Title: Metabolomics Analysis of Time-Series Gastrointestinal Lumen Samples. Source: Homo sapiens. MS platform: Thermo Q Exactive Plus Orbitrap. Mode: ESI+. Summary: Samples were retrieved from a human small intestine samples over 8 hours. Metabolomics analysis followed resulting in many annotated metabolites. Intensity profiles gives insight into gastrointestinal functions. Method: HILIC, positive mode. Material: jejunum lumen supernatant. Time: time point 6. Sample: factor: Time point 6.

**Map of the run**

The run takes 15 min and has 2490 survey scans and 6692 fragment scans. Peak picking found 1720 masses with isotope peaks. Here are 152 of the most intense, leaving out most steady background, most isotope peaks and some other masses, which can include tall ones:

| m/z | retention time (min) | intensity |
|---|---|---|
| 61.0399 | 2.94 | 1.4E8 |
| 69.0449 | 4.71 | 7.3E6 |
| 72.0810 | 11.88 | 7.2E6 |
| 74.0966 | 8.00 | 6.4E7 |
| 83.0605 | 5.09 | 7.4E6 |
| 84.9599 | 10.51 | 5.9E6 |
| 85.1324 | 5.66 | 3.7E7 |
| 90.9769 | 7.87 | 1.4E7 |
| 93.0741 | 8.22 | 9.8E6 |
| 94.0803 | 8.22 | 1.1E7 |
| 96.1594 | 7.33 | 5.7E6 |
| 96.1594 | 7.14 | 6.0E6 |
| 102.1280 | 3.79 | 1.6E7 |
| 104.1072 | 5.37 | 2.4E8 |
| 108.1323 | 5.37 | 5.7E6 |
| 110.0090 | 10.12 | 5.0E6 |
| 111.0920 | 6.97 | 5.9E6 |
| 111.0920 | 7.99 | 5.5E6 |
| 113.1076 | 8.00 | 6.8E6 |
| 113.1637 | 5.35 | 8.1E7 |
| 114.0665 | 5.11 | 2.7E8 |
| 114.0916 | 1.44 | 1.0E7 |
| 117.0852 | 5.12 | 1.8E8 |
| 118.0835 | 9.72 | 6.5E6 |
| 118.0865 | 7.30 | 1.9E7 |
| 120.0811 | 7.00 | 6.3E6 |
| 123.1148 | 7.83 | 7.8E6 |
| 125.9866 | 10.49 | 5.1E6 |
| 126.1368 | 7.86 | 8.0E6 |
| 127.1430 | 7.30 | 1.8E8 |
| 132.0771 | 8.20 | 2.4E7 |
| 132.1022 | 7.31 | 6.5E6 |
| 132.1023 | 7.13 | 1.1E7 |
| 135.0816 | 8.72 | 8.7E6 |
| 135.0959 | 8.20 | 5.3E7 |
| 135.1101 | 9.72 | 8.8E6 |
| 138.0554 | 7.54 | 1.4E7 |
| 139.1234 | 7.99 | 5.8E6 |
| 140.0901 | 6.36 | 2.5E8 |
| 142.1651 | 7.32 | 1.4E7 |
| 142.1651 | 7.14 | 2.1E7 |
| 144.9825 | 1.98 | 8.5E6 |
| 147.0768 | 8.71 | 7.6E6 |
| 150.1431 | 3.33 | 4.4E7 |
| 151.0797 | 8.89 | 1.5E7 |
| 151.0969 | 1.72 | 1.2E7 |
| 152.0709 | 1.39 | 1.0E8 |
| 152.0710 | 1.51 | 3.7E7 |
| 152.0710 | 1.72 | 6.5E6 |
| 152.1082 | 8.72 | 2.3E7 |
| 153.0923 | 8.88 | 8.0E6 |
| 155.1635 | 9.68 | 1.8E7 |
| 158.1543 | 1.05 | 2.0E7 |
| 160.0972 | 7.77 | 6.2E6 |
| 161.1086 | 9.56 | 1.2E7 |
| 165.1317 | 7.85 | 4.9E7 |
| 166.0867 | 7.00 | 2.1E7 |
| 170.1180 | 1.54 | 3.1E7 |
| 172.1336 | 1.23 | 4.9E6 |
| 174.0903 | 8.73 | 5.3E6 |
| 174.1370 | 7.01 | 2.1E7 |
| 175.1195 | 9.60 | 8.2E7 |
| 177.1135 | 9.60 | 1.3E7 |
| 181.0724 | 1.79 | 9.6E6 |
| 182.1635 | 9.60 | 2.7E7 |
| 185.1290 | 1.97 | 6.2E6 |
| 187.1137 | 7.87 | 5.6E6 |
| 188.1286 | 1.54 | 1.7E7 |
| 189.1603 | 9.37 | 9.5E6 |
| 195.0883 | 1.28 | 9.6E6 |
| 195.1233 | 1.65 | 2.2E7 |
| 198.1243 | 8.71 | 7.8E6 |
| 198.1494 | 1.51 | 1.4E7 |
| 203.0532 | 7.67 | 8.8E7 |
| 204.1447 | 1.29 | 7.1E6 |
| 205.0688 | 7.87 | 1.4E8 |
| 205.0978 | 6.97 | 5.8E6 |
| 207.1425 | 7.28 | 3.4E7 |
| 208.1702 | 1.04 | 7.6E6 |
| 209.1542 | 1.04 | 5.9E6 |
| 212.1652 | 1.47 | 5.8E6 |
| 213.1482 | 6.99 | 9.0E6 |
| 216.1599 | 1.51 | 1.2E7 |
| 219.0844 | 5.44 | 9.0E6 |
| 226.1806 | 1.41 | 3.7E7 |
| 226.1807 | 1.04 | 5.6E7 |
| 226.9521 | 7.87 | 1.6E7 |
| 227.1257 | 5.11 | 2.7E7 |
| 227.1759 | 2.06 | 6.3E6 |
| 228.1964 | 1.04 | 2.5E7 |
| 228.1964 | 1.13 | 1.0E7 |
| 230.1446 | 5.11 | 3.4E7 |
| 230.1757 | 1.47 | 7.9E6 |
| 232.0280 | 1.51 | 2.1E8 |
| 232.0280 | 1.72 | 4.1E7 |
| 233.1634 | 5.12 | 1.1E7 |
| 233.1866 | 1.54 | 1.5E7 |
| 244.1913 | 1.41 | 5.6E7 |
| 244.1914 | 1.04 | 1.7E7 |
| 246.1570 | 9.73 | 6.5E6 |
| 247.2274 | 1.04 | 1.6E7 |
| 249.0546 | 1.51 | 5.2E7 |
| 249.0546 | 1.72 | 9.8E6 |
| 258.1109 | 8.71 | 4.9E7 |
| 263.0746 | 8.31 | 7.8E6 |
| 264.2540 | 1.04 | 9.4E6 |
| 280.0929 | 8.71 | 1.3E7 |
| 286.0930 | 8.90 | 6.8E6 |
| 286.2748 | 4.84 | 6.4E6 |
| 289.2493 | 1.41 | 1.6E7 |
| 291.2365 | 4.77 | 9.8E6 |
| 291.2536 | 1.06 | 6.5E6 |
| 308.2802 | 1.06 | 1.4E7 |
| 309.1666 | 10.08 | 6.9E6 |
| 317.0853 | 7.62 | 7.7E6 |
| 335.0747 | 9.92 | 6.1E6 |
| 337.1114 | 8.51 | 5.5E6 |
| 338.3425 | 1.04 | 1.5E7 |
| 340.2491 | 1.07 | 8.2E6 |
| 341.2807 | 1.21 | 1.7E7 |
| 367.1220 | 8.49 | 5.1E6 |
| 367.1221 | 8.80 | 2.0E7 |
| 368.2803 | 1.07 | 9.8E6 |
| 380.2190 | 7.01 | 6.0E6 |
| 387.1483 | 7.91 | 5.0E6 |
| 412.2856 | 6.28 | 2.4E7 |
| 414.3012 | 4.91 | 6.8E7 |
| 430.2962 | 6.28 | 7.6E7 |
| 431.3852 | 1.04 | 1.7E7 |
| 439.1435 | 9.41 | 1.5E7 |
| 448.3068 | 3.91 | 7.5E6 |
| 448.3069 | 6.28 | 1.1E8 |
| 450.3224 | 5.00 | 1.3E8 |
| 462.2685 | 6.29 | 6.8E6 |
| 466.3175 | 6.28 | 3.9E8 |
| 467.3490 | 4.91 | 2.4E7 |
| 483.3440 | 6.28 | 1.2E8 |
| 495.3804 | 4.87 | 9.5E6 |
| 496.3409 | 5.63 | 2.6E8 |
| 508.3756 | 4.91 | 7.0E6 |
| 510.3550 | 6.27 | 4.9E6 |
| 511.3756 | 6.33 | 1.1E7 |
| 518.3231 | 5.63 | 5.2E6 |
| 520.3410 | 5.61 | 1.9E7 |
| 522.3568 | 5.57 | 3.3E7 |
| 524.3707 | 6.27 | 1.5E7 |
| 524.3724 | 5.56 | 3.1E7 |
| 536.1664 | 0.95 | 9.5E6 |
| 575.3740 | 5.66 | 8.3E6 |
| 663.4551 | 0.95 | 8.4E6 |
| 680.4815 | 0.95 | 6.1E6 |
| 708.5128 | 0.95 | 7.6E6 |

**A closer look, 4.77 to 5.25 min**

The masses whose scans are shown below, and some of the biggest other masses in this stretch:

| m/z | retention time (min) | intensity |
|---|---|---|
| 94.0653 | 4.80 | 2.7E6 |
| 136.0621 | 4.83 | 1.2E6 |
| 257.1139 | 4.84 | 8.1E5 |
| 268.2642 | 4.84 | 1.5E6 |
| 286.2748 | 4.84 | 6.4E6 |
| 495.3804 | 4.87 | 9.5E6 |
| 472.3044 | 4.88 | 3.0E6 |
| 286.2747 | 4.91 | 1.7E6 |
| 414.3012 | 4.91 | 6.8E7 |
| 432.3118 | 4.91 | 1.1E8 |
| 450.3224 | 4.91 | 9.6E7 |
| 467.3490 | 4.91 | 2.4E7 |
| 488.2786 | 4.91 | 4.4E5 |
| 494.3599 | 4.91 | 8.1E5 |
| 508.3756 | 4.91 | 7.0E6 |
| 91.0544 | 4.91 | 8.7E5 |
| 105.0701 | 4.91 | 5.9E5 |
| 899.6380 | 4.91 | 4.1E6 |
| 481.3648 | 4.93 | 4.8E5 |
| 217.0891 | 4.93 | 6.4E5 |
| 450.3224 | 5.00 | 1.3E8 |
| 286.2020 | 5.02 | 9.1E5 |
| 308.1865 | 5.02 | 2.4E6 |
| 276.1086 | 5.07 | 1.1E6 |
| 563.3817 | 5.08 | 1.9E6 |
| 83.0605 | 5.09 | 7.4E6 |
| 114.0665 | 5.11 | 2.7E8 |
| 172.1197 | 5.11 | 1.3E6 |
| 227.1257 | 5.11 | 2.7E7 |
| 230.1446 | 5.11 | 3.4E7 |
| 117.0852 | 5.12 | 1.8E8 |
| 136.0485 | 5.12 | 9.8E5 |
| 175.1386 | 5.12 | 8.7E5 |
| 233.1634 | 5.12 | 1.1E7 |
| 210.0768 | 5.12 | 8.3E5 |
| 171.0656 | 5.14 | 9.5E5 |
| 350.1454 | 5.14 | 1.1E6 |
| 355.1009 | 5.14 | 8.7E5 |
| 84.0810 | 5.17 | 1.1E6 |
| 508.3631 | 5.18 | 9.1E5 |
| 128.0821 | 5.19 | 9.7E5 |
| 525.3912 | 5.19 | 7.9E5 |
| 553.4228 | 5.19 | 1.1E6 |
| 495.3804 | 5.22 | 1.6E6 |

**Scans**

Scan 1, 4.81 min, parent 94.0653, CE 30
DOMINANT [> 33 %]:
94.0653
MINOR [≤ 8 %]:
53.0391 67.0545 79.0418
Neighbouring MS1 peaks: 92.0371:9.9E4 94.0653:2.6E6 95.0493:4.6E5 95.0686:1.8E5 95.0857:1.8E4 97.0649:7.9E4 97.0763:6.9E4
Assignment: Composition C6H8N+; not identified further. Estimated probability 1.00. Likely class: Pyridines and derivatives.
Peaks:
  94.0653 = C6H8N+ (precursor)
  79.0418 = C5H5N+•
  67.0545 = C5H7+
  53.0391 = C4H5+

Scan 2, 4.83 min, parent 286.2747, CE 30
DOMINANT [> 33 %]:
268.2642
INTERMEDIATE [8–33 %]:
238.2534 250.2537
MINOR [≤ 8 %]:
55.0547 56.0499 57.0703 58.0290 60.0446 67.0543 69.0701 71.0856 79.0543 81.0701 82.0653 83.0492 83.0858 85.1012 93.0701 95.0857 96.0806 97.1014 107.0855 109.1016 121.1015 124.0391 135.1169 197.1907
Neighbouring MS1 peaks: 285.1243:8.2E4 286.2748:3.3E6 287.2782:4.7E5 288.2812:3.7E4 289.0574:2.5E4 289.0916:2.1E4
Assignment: Composition C17H36NO2+; not identified further. Estimated probability 1.00. Likely class: Organooxygen compounds.
Peaks:
  268.2642 = C17H34NO+
  250.2537 = C17H32N+
  238.2534 = C16H32N+
  95.0857 = C7H11+
  81.0701 = C6H9+
  56.0499 = C3H6N+

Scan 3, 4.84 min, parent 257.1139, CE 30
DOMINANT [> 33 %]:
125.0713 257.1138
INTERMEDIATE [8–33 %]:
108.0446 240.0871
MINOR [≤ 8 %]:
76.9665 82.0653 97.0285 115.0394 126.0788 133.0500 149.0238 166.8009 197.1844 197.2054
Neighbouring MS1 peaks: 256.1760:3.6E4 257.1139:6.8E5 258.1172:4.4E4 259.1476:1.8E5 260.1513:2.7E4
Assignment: C11H17N2O5+; most likely C11H16N2O5 as [M+H]+. No structure assigned. Estimated probability 0.90.
Candidates for C11H16N2O5 [M+H]+, with the chance of each:
  1-(beta-Ribofuranosyl)-1,4-dihydronicotinamide, NC(=O)C1=CN(C2OC(CO)C(O)C2O)C=CC1 0.48
  NC(=O)C1=CN(C2(O)COC(CO)C2O)C=CC1 0.03
  not listed 0.49
Peaks:
  257.1138 = C11H17N2O5+ (precursor)
  240.0871 = C11H14NO5+
  149.0238 = C8H5O3+
  125.0713 = C6H9N2O+
  108.0446 = C6H6NO+
  82.0653 = C5H8N+

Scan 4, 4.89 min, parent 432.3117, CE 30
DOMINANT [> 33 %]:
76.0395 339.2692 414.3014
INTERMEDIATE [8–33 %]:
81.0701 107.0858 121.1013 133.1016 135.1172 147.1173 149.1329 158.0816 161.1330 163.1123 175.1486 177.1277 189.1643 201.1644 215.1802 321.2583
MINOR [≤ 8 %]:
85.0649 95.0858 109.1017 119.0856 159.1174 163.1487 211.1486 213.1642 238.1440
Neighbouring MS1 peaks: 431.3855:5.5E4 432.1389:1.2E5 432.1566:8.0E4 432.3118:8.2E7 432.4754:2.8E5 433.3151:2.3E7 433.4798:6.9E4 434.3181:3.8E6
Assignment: Composition C26H42NO4+; not identified further. Estimated probability 1.00. Likely class: Steroids and steroid derivatives. Possibly formed in the source.
Peaks:
  414.3014 = C26H40NO3+
  339.2692 = C24H35O+
  321.2583 = C24H33+
  238.1440 = C13H20NO3+
  215.1802 = C16H23+
  213.1642 = C16H21+
  211.1486 = C16H19+
  201.1644 = C15H21+
  189.1643 = C14H21+
  177.1277 = C12H17O+
  175.1486 = C13H19+
  163.1487 = C12H19+
  163.1123 = C11H15O+
  161.1330 = C12H17+
  159.1174 = C12H15+
  158.0816 = C7H12NO3+
  149.1329 = C11H17+
  147.1173 = C11H15+
  135.1172 = C10H15+
  133.1016 = C10H13+
  121.1013 = C9H13+
  119.0856 = C9H11+
  109.1017 = C8H13+
  107.0858 = C8H11+
  95.0858 = C7H11+
  85.0649 = C5H9O+
  81.0701 = C6H9+
  76.0395 = C2H6NO2+

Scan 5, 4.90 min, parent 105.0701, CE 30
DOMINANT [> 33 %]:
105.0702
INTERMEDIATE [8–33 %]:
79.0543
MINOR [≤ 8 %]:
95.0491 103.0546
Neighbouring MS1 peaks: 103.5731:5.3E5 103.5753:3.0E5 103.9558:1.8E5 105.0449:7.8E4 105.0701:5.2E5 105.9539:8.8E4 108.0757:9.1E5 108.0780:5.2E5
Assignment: Composition C8H9+; not identified further. Estimated probability 1.00.
Peaks:
  105.0702 = C8H9+ (precursor)
  79.0543 = C6H7+

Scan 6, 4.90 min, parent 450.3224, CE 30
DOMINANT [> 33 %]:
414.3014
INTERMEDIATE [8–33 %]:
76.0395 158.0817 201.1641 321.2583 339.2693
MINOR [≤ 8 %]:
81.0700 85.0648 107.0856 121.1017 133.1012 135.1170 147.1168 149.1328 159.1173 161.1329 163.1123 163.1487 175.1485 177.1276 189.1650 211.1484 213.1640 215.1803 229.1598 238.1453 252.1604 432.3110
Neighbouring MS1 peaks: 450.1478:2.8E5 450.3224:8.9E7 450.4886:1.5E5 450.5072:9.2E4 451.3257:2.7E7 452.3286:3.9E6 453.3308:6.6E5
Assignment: C26H43NO5, seen as [M+H]+. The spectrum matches Glycoursodeoxycholic acid, CC(CCC(=O)NCC(=O)O)C1CCC2C3C(O)CC4CC(O)CCC4(C)C3CCC12C (MSI level 2). The isomer glycodeoxycholic acid (CC(CCC(=O)NCC(=O)O)C1CCC2C3CCC4CC(O)CCC4(C)C3CC(O)C12C) fits about as well.
Peaks:
  432.3110 = C26H42NO4+
  414.3014 = C26H40NO3+
  339.2693 = C24H35O+
  321.2583 = C24H33+
  252.1604 = C14H22NO3+
  238.1453 = C13H20NO3+
  229.1598 = C16H21O+
  215.1803 = C16H23+
  213.1640 = C16H21+
  211.1484 = C16H19+
  201.1641 = C15H21+
  189.1650 = C14H21+
  177.1276 = C12H17O+
  175.1485 = C13H19+
  163.1487 = C12H19+
  163.1123 = C11H15O+
  161.1329 = C12H17+
  159.1173 = C12H15+
  158.0817 = C7H12NO3+
  149.1328 = C11H17+
  147.1168 = C11H15+
  135.1170 = C10H15+
  133.1012 = C10H13+
  121.1017 = C9H13+
  107.0856 = C8H11+
  85.0648 = C5H9O+
  81.0700 = C6H9+
  76.0395 = C2H6NO2+

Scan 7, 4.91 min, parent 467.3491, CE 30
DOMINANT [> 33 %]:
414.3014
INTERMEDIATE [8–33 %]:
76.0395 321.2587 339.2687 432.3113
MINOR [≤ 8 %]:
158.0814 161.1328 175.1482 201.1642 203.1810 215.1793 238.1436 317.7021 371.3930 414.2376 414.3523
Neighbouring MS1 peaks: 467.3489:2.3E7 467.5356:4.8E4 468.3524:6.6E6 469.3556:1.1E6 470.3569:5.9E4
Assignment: Elutes with scan 6, and together they fit one molecule, C26H43NO5, as [M+H]+ there and [M+NH4]+ here. The ion is then C26H47N2O5+.
Peaks:
  432.3113 = C26H42NO4+
  414.3014 = C26H40NO3+
  339.2687 = C24H35O+
  321.2587 = C24H33+
  201.1642 = C15H21+
  158.0814 = C7H12NO3+
  76.0395 = C2H6NO2+

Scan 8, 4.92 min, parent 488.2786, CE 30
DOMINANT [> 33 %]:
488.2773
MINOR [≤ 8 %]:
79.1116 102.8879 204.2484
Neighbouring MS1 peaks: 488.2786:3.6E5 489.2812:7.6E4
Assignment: Elutes with scan 6, and the two masses fit one molecule, C26H43NO5, as [M+H]+ there and [M+K]+ here. That would make the ion C26H43KNO5+.

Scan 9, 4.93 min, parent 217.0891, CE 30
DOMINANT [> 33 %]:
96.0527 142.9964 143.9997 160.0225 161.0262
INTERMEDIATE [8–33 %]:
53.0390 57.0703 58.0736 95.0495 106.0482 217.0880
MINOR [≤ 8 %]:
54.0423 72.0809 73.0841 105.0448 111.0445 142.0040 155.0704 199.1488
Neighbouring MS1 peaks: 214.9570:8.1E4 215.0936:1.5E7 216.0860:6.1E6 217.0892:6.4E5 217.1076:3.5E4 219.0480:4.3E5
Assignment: Probably not a sample metabolite as such: magnesium adduct ion, MgC4H16N3O4Na+. Estimated probability 0.55.

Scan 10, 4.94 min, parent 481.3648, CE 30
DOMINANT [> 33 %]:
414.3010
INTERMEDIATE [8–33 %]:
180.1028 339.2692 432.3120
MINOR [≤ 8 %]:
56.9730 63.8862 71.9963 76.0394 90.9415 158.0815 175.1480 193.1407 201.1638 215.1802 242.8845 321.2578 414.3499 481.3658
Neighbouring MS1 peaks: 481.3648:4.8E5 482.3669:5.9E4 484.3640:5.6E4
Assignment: Composition C27H49N2O5+; not identified further. Estimated probability 0.98. Likely class: Steroids and steroid derivatives.
Peaks:
  481.3658 = C27H49N2O5+ (precursor)
  432.3120 = C26H42NO4+
  414.3010 = C26H40NO3+
  339.2692 = C24H35O+
  321.2578 = C24H33+
  180.1028 = C10H14NO2+
  76.0394 = C2H6NO2+

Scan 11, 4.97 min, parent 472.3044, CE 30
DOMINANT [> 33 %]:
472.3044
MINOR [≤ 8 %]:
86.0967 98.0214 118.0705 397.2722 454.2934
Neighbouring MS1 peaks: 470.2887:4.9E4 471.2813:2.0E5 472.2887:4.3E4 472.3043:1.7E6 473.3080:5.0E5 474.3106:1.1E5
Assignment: Elutes with scan 6, and together they fit one molecule, C26H43NO5, as [M+H]+ there and [M+Na]+ here. From this scan alone: [M+Na]+ of C26H43NO5; best candidate, uncertain: glycodeoxycholic acid, CC(CCC(=O)NCC(=O)O)C1CCC2C3CCC4CC(O)CCC4(C)C3CC(O)C12C. Estimated probability 0.53. Likely class: Steroids and steroid derivatives.
Candidates for C26H43NO5 [M+Na]+, with the chance of each:
  glycodeoxycholic acid, CC(CCC(=O)NCC(=O)O)C1CCC2C3CCC4CC(O)CCC4(C)C3CC(O)C12C 0.53
  CC(CCC(=O)NCC(=O)O)C1CCC2C3C(O)CC4CCCCC4(C)C3CC(O)C12C (in silico) 0.06
  Glycohyodeoxycholic acid, CC(CCC(=O)NCC(=O)O)C1CCC2C3CC(O)C4CC(O)CCC4(C)C3CCC12C 0.04
  not listed 0.37
Peaks:
  472.3044 = C26H43NNaO5+ (precursor)
  454.2934 = C26H41NNaO4+
  397.2722 = C24H38NaO3+
  98.0214 = C2H5NNaO2+
  86.0967 = C5H12N+

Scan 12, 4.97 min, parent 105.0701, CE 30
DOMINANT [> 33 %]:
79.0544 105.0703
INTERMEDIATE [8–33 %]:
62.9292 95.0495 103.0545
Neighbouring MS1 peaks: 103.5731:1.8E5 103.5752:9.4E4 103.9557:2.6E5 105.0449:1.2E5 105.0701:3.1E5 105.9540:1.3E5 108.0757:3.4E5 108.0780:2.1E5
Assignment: Composition C8H9+; not identified further.

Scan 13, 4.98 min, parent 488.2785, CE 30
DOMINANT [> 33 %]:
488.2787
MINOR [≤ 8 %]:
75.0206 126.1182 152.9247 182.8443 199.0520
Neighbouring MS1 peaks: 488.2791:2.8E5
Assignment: Appears at about the same time as scan 6, and the two masses fit one molecule, C26H43NO5, as [M+H]+ there and [M+K]+ here. The ion is then C26H43KNO5+.

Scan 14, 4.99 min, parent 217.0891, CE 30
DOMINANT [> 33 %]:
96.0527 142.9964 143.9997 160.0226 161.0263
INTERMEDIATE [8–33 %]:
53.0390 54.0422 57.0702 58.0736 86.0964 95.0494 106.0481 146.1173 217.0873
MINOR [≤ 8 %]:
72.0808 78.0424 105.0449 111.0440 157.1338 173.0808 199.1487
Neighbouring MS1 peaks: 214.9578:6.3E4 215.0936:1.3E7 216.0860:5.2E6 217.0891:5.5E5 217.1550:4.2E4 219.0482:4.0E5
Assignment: Probably not a sample metabolite as such: magnesium adduct ion, MgC4H16N3O4Na+. Estimated probability 0.55.

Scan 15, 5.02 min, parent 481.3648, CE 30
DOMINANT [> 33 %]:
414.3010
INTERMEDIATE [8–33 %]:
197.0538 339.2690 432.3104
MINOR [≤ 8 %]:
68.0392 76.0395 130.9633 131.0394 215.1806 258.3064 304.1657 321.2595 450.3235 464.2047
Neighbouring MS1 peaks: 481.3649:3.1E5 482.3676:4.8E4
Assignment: C27H49N2O5+; most likely C27H45NO5 as [M+NH4]+. No structure assigned. Estimated probability 0.89.
Peaks:
  414.3010 = C26H40NO3+
  339.2690 = C24H35O+
  321.2595 = C24H33+
  76.0395 = C2H6NO2+

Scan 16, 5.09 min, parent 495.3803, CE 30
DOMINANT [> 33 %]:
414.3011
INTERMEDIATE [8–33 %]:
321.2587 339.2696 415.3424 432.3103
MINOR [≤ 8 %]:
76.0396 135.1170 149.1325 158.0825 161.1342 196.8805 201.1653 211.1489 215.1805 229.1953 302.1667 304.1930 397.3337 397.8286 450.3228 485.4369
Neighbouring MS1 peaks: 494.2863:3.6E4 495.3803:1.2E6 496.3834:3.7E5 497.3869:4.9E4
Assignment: C28H51N2O5+; most likely C28H47NO5 as [M+NH4]+. No structure assigned. Estimated probability 0.73. Likely class: Steroids and steroid derivatives.
Candidates for C28H47NO5 [M+NH4]+, with the chance of each:
  CCOC(=O)CNC(=O)CCC(C)C1CCC2C3CCC4CC(O)CCC4(C)C3CC(O)C12C 0.06
  CCOC(=O)CNC(=O)CCC(C)C1CCC2C3C(O)CC4CC(O)CCC4(C)C3CCC12C 0.06
  CCOC1CCC2(C)C(C1)CC(O)C1C2CCC2(C)C(C(C)CCC(=O)NCC(=O)O)CCC12 (in silico) 0.03
  not listed 0.85
Peaks:
  450.3228 = C26H44NO5+
  415.3424 = C24H47O5+
  414.3011 = C26H40NO3+
  76.0396 = C2H6NO2+

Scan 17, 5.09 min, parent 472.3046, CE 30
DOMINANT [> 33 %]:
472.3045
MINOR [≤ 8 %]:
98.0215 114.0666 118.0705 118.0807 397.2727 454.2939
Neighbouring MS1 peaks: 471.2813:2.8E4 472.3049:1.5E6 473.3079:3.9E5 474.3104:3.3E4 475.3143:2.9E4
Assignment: Elutes with scan 6, and the two masses fit one molecule, C26H43NO5, as [M+H]+ there and [M+Na]+ here. From this scan alone: [M+Na]+ of C26H43NO5; best candidate, uncertain: glycodeoxycholic acid, CC(CCC(=O)NCC(=O)O)C1CCC2C3CCC4CC(O)CCC4(C)C3CC(O)C12C. Estimated probability 0.55. Likely class: Steroids and steroid derivatives.
Candidates for C26H43NO5 [M+Na]+, with the chance of each:
  glycodeoxycholic acid, CC(CCC(=O)NCC(=O)O)C1CCC2C3CCC4CC(O)CCC4(C)C3CC(O)C12C 0.55
  Glycoursodeoxycholic acid, CC(CCC(=O)NCC(=O)O)C1CCC2C3C(O)CC4CC(O)CCC4(C)C3CCC12C 0.07
  Glycohyodeoxycholic acid, CC(CCC(=O)NCC(=O)O)C1CCC2C3CC(O)C4CC(O)CCC4(C)C3CCC12C 0.04
  not listed 0.34
Peaks:
  472.3045 = C26H43NNaO5+ (precursor)
  454.2939 = C26H41NNaO4+
  397.2727 = C24H38NaO3+
  98.0215 = C2H5NNaO2+

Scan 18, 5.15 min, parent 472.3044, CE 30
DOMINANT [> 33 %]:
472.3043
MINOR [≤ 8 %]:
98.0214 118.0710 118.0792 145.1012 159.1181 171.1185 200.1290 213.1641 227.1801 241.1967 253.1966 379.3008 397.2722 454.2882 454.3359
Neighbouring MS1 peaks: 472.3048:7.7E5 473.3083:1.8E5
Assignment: This mass peaks at the same time as that of scan 6, and together they fit one molecule, C26H43NO5, as [M+H]+ there and [M+Na]+ here. So this ion is probably C26H43NNaO5+.

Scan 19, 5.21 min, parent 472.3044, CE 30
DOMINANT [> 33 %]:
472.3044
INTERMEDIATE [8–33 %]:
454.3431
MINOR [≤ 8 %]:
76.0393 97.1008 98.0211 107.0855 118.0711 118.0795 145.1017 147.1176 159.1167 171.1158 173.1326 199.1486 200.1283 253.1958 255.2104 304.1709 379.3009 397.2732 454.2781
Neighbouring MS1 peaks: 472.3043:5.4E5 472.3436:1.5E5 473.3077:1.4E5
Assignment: This mass peaks at the same time as that of scan 6, and together they fit one molecule, C26H43NO5, as [M+H]+ there and [M+Na]+ here. That would make the ion C26H43NNaO5+.

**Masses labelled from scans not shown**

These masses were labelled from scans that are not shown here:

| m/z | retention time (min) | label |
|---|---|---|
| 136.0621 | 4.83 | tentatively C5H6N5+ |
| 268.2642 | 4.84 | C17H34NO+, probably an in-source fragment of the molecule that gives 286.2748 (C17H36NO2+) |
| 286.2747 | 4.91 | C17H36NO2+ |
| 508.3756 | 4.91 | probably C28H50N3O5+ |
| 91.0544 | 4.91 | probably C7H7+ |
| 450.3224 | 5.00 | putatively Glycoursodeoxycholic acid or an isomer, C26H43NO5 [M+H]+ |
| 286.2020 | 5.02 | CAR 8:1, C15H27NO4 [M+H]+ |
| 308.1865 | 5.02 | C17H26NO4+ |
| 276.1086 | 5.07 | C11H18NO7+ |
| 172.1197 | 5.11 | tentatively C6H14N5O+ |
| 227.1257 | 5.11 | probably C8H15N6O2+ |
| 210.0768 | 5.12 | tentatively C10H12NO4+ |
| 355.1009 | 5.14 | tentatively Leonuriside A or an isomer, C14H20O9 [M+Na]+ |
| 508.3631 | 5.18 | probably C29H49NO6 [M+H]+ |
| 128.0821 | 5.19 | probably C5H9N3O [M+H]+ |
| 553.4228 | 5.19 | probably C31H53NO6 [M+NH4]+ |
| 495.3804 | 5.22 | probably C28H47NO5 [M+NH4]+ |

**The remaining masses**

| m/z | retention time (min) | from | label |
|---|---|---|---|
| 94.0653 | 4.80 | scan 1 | C6H8N+ |
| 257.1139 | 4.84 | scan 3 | probably C11H16N2O5 [M+H]+ |
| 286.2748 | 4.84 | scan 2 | C17H36NO2+ |
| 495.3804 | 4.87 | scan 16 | probably C28H47NO5 [M+NH4]+ |
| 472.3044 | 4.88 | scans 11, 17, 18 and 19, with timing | tentatively glycodeoxycholic acid, C26H43NO5 [M+Na]+, though it may just be [M+Na]+ of the molecule that gives 450.3224 (putatively Glycoursodeoxycholic acid or an isomer) |
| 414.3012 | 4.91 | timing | probably [M+H-2H2O]+ of the molecule that gives 450.3224 (putatively Glycoursodeoxycholic acid or an isomer) |
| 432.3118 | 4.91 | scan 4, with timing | probably [M+H-H2O]+ of the molecule that gives 450.3224 (putatively Glycoursodeoxycholic acid or an isomer) |
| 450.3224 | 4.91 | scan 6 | putatively Glycoursodeoxycholic acid or an isomer, C26H43NO5 [M+H]+ |
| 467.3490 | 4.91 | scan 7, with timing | probably [M+NH4]+ of the molecule that gives 450.3224 (putatively Glycoursodeoxycholic acid or an isomer) |
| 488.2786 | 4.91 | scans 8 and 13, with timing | probably [M+K]+ of the molecule that gives 450.3224 (putatively Glycoursodeoxycholic acid or an isomer) |
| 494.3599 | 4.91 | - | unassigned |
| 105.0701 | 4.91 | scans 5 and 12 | C8H9+ |
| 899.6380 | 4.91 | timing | probably [2M+H]+ of the molecule that gives 450.3224 (putatively Glycoursodeoxycholic acid or an isomer) |
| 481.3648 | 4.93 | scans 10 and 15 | probably C27H45NO5 [M+NH4]+ |
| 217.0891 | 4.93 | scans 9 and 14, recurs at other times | probably a magnesium adduct ion (perhaps background, or a peak's tail) |
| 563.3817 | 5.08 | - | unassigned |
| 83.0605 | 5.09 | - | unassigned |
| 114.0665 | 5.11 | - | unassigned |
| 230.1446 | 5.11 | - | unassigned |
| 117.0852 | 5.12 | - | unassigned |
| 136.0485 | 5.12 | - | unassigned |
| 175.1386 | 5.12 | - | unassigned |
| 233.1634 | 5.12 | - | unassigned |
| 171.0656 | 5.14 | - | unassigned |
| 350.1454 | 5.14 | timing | probably [M+NH4]+ of the molecule that gives 355.1009 (tentatively Leonuriside A or an isomer) |
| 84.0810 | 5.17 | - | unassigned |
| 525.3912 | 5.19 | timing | probably [M+NH4]+ of the molecule that gives 508.3631 (C29H49NO6) |

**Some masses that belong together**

- At 4.91 min, 6 masses probably come from one molecule, putatively Glycoursodeoxycholic acid or an isomer (C26H43NO5): 450.3224 [M+H]+, 467.3490 [M+NH4]+, 488.2786 [M+K]+, 432.3118 [M+H-H2O]+, 414.3012 [M+H-2H2O]+ and 899.6380 [2M+H]+.
- At 5.14 min, 2 masses probably come from one molecule, tentatively Leonuriside A or an isomer (C14H20O9): 355.1009 [M+Na]+ and 350.1454 [M+NH4]+.
- At 5.18 min, 2 masses probably come from one molecule, C29H49NO6: 508.3631 [M+H]+ and 525.3912 [M+NH4]+.